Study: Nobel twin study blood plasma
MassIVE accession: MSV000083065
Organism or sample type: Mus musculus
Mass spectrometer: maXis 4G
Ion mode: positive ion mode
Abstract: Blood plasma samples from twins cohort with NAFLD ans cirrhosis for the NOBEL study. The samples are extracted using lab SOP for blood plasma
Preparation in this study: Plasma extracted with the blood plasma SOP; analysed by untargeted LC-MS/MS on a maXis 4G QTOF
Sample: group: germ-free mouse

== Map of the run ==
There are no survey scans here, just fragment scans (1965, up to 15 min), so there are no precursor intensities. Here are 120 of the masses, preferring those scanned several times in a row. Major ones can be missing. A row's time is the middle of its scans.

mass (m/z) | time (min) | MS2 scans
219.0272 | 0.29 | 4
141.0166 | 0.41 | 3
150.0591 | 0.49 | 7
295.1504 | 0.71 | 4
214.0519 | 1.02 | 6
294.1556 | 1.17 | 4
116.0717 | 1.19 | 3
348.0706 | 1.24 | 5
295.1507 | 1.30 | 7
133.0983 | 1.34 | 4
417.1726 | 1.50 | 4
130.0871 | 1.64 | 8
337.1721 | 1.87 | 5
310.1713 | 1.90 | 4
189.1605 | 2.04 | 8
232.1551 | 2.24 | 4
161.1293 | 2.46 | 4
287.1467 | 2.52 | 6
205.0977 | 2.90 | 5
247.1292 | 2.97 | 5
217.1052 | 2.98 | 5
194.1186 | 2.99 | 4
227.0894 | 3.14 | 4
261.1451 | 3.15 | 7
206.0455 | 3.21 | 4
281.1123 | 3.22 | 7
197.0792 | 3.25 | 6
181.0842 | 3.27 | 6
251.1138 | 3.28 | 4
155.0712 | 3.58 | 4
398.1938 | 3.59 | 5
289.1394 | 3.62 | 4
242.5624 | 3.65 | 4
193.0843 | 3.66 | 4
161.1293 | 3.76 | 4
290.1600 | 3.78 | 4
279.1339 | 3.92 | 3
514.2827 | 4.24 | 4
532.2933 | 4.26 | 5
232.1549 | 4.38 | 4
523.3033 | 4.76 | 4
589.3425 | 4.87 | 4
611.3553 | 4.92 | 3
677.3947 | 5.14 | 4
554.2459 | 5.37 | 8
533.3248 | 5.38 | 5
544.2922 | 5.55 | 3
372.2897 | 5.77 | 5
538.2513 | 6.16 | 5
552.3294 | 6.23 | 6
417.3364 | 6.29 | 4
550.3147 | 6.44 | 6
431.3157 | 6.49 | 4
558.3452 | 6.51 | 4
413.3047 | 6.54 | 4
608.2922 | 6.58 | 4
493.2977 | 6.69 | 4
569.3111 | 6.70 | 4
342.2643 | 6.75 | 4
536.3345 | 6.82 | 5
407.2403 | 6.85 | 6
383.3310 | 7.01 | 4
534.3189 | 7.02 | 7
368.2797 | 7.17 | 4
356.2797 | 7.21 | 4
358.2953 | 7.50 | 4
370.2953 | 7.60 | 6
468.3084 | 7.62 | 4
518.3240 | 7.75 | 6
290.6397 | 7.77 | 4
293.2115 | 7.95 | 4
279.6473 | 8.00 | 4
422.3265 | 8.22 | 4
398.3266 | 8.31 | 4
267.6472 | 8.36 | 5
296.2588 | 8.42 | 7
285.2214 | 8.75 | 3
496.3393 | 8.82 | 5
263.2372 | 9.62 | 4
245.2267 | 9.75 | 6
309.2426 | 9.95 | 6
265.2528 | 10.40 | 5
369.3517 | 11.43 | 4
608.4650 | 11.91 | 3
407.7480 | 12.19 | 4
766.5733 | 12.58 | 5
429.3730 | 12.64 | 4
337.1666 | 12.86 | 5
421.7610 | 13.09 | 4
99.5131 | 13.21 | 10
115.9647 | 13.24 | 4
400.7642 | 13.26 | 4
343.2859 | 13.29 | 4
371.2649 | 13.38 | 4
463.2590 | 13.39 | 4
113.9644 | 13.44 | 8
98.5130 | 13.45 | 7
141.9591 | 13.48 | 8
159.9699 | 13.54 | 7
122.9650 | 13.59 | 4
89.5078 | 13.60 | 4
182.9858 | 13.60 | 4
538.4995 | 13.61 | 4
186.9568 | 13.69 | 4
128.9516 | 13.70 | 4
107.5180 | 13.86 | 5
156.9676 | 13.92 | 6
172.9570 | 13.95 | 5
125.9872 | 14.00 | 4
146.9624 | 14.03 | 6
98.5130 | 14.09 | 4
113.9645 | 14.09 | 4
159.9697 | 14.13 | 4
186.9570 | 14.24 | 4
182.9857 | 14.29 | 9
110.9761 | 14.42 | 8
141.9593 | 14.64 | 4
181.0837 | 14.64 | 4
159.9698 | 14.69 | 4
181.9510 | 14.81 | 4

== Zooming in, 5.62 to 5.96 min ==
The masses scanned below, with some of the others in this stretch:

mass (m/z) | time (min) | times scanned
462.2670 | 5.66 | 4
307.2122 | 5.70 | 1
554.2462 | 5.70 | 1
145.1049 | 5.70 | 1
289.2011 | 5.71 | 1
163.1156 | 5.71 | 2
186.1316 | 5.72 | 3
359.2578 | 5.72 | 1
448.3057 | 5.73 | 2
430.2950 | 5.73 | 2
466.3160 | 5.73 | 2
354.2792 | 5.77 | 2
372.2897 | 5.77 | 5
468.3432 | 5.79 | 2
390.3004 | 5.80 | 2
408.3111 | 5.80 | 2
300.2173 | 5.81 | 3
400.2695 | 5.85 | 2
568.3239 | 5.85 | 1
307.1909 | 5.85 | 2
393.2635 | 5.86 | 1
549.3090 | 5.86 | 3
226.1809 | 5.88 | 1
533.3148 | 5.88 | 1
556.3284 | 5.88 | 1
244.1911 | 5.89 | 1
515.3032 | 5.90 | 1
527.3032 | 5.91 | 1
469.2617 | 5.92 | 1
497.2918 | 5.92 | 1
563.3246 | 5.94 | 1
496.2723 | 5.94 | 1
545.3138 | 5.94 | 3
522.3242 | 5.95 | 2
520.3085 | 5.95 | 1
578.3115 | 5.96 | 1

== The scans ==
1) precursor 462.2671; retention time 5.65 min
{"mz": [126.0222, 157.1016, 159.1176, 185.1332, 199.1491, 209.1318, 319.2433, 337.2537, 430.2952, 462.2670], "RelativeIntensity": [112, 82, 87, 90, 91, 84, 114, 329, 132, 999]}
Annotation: Ion formula probably C26H40NO4S+.

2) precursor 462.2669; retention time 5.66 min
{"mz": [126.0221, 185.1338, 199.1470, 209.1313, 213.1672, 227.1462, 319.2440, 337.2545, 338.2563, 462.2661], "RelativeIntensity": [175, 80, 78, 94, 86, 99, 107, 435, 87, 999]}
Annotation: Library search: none. No confident formula.

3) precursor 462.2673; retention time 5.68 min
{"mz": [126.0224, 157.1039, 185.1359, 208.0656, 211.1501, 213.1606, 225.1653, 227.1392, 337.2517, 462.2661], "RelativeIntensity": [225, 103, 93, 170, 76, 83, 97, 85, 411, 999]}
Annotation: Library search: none. No confident formula.

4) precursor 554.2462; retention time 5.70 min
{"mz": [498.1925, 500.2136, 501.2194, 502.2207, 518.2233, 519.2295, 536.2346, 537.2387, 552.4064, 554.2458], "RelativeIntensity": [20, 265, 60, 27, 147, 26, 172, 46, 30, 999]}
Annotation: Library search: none. No confident formula.

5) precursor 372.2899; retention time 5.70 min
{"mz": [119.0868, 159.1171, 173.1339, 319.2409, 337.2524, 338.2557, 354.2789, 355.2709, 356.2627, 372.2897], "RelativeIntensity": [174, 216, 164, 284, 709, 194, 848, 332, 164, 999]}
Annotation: Ion formula probably C24H38NO2+.

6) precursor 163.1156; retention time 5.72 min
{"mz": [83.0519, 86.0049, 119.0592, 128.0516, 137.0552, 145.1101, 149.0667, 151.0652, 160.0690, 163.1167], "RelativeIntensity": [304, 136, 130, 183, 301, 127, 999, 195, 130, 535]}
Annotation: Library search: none. No confident formula.

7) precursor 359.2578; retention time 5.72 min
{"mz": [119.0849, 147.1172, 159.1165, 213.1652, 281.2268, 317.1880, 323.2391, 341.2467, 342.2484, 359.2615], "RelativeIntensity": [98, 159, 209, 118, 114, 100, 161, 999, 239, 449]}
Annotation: The ion is C23H35O3+.

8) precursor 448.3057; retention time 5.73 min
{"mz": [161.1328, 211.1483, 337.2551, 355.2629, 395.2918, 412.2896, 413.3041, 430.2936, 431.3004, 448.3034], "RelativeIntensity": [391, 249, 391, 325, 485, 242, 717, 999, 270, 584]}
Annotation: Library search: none. No confident formula. Small ions: 161.1328 C12H17+.

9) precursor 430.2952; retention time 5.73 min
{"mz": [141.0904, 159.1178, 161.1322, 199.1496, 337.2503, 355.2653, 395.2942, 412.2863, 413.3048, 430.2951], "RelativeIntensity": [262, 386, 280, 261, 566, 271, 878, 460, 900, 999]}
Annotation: Ion formula probably C26H40NO4+. May be an in-source fragment.

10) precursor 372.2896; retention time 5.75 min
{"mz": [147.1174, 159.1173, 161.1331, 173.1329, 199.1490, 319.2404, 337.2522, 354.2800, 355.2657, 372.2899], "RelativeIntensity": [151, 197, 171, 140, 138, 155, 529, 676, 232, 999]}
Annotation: The ion is C24H38NO2+. Likely class: Steroids and steroid derivatives.

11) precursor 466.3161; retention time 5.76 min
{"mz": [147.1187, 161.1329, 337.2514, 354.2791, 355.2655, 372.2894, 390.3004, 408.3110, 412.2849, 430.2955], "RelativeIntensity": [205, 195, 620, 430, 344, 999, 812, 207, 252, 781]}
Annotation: Ion formula probably C26H44NO6+. Another ion of the same compound would help confirm this.

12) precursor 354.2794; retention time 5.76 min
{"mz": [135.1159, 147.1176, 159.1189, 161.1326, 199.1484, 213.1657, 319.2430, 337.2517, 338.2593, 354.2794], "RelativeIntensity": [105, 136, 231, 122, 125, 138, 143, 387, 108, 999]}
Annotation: The ion is C24H36NO+. Another ion of the same compound would help confirm this.

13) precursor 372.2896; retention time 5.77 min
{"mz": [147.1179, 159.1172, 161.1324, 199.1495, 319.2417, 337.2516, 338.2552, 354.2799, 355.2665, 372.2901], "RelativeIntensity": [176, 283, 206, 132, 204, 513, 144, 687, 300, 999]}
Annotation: The ion is C24H38NO2+. Likely class: Steroids and steroid derivatives.

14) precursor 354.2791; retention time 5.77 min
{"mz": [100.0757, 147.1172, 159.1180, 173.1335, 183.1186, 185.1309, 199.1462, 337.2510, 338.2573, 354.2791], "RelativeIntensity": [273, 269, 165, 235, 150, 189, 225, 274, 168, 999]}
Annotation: Ion formula probably C24H36NO+.

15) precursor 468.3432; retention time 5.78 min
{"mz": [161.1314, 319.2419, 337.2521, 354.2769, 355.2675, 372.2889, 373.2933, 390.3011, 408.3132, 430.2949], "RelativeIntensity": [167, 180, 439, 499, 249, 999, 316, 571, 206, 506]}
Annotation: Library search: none. No confident formula.

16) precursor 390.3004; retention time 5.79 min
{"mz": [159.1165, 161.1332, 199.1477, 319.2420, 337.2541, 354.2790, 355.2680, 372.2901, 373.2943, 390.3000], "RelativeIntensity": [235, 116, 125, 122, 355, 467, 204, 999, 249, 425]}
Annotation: Ion C24H40NO3+, likely [M+H]+ of C24H39NO3; structure open. Likely class: Steroids and steroid derivatives.
Possible structures for C24H39NO3 [M+H]+ (probability):
CC(CCC(N)=O)C1CCC2C3C(=O)CC4CC(O)CCC4(C)C3CCC12C 0.13
CC(CCC(N)=O)C1CCC2C3CC(=O)C4CC(O)CCC4(C)C3CCC12C (in silico) 0.11
something else 0.76

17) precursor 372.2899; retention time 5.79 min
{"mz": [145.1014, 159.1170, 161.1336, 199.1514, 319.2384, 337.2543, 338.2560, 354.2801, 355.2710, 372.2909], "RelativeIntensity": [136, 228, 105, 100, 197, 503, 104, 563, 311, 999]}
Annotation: Appears at about the same time as scan 16, and together they fit one molecule, C24H39NO3, as [M+H]+ there and [M+H-H2O]+ here. The ion is then C24H38NO2+.

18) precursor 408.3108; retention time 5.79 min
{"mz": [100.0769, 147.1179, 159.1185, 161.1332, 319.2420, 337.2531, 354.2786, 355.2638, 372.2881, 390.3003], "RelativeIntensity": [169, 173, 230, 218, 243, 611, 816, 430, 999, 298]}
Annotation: The ion is C24H42NO4+. Likely class: Steroids and steroid derivatives.

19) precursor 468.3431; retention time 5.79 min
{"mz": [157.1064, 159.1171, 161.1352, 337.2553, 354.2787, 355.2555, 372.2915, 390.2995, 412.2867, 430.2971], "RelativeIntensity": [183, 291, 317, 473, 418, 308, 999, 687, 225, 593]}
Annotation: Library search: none. No confident formula. Precursor loses C6H6 to 390.2995. Small ions: 159.1171 C12H15+.

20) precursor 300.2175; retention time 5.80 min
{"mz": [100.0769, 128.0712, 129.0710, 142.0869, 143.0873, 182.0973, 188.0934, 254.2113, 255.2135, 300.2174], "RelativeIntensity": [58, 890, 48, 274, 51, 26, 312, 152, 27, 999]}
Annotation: Ion C16H30NO4+, likely [M+H]+ of C16H29NO4; structure open. Likely class: Carboxylic acids and derivatives.
Possible structures for C16H29NO4 [M+H]+ (probability):
4-(2-ethylhexoxy)-4-oxo-2-pyrrolidin-1-ylbutanoic acid, CCCCC(CC)COC(=O)CC(C(=O)O)N1CCCC1 0.16
CCCCC(CC)COC(=O)CCN1CCCC1C(=O)O (in silico) 0.08
something else 0.76

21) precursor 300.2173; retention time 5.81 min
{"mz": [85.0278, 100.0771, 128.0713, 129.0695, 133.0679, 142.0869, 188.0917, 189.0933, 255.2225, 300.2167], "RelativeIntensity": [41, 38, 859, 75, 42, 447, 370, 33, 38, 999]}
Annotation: Ion formula probably C16H30NO4+. A better scan would help confirm this.

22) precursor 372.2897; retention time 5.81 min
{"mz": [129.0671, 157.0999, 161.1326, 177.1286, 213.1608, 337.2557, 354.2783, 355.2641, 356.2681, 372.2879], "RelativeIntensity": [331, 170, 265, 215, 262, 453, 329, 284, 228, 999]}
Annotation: Appears at about the same time as scan 16, and the two masses fit one molecule, C24H39NO3, as [M+H]+ there and [M+H-H2O]+ here. From this scan alone: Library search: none. No confident formula. Precursor loses NH3 to 355.2641, H2O + NH3 to 337.2557. Small ions: 161.1326 C12H17+.

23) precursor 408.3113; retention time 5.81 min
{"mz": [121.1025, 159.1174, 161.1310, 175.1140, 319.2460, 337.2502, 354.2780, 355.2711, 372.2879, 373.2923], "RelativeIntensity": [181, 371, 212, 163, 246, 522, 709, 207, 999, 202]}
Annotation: Ion formula probably C24H42NO4+. Another ion of the same compound would help confirm this.

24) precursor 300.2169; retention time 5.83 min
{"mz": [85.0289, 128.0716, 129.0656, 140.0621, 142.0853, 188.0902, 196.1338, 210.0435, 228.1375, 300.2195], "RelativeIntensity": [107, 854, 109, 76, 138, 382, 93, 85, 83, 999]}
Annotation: The ion is C16H30NO4+.

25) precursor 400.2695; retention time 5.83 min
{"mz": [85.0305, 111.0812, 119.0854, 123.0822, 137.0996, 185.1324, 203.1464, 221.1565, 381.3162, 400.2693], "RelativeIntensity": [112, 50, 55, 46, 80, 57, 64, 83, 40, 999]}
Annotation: Ion formula probably C21H38NO6+.

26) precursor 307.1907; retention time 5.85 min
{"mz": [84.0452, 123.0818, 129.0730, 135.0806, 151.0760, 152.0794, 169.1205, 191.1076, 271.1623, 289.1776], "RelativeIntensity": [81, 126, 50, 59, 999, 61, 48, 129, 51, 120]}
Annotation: Tentatively 5'-Carboxy-gamma-chromanol, Cc1c(O)cc2c(c1C)OC(C)(CCCC(C)C(=O)O)CC2 (C18H26O4, [M+H]+).
Possible structures for C18H26O4 [M+H]+ (probability):
5'-Carboxy-gamma-chromanol, Cc1c(O)cc2c(c1C)OC(C)(CCCC(C)C(=O)O)CC2 0.68
something else 0.32

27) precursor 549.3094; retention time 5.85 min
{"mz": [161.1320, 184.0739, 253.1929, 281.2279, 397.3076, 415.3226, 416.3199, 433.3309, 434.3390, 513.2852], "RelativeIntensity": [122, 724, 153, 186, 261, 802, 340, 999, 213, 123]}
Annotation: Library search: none. No confident formula.

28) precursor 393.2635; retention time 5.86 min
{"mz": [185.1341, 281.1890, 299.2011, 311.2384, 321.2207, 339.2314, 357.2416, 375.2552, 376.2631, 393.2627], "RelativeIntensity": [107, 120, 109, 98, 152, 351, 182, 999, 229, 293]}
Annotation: Ion C23H37O5+, likely [M+H]+ of C23H36O5; structure open.

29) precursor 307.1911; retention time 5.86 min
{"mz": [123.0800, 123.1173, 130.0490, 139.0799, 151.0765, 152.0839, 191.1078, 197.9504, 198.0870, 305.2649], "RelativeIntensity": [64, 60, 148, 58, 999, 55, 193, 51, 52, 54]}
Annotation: Tentatively 5'-Carboxy-gamma-chromanol, Cc1c(O)cc2c(c1C)OC(C)(CCCC(C)C(=O)O)CC2 (C18H26O4, [M+H]+).
Possible structures for C18H26O4 [M+H]+ (probability):
5'-Carboxy-gamma-chromanol, Cc1c(O)cc2c(c1C)OC(C)(CCCC(C)C(=O)O)CC2 0.68
something else 0.32

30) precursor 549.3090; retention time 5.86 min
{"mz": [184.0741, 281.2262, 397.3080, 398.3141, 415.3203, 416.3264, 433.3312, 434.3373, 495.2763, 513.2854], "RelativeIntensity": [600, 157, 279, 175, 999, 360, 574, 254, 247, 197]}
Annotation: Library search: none. No confident formula.

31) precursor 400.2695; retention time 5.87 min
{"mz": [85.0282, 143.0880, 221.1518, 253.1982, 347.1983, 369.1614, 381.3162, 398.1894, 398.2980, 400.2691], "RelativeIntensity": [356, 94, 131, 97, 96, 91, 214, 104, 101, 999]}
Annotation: Ion formula probably C21H38NO6+.

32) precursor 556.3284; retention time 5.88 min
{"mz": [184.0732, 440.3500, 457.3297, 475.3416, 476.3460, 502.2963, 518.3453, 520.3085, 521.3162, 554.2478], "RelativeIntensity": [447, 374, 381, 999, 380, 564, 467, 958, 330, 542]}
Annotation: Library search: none. No confident formula. Precursor loses 2 H2O to 520.3085.

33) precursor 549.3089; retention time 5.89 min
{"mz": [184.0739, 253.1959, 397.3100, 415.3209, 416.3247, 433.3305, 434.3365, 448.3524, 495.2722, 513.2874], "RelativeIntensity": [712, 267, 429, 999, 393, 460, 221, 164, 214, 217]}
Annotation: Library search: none. No confident formula.

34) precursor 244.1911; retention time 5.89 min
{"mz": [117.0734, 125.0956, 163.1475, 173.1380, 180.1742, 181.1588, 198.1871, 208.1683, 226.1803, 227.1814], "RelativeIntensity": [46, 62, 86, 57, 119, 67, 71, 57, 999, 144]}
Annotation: Ion C13H26NO3+, likely [M+H]+ of C13H25NO3; structure open. A better scan would help confirm this.

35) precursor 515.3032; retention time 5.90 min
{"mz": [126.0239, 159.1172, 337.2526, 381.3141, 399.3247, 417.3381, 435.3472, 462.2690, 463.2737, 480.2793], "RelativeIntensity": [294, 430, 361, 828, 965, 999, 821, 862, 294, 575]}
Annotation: The ion is C27H47O7S+.

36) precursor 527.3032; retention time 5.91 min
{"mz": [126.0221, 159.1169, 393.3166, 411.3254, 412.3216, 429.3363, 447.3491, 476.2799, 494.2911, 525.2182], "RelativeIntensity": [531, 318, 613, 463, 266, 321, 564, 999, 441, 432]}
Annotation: Ion formula probably C28H47O7S+.

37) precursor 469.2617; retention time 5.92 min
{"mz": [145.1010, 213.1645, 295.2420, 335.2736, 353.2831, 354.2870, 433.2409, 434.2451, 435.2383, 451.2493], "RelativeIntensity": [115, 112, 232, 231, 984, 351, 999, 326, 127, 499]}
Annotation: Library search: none. No confident formula.

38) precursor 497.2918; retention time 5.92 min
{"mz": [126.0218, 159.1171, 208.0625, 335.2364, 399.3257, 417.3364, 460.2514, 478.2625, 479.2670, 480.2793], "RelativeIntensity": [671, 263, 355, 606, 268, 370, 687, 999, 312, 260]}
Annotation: Ion formula probably C27H45O6S+. A better scan would help confirm this.

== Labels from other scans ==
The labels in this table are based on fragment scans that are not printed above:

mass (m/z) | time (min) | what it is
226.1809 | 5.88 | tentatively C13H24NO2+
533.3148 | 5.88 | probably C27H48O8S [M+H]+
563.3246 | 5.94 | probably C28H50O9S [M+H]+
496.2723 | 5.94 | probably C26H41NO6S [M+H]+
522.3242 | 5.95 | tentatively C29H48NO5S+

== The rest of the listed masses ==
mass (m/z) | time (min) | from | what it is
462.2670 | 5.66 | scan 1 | tentatively C26H40NO4S+
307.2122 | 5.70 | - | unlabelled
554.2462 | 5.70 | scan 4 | unlabelled
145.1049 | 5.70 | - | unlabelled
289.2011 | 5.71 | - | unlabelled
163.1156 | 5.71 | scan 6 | unlabelled
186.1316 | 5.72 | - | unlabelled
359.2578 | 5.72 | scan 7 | probably C23H35O3+
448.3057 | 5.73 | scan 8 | unlabelled
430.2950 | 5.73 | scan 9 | tentatively C26H40NO4+
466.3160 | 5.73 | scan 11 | tentatively C26H44NO6+
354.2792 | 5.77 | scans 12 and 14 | probably C24H36NO+
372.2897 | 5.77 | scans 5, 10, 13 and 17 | tentatively C24H38NO2+
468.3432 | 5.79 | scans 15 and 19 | unlabelled
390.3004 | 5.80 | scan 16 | probably C24H39NO3 [M+H]+
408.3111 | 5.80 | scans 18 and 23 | C24H42NO4+
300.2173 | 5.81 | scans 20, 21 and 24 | probably C16H29NO4 [M+H]+
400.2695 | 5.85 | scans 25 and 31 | tentatively C21H38NO6+
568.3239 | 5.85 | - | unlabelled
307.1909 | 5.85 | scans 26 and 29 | tentatively 5'-Carboxy-gamma-chromanol, C18H26O4 [M+H]+
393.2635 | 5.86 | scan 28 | probably C23H36O5 [M+H]+
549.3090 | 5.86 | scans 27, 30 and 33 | unlabelled
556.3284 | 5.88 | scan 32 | unlabelled
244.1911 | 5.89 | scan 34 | probably C13H25NO3 [M+H]+
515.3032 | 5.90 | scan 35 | probably C27H47O7S+
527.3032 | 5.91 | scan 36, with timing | probably [M+H-2H2O]+ of the molecule that gives 563.3246 (C28H50O9S)
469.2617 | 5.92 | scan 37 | unlabelled
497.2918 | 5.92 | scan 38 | tentatively C27H45O6S+
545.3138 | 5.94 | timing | probably [M+H-H2O]+ of the molecule that gives 563.3246 (C28H50O9S)
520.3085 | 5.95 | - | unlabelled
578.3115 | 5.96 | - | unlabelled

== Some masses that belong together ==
- At 5.94 min, 3 masses probably come from one molecule, C28H50O9S: 563.3246 [M+H]+, 545.3138 [M+H-H2O]+ and 527.3032 [M+H-2H2O]+.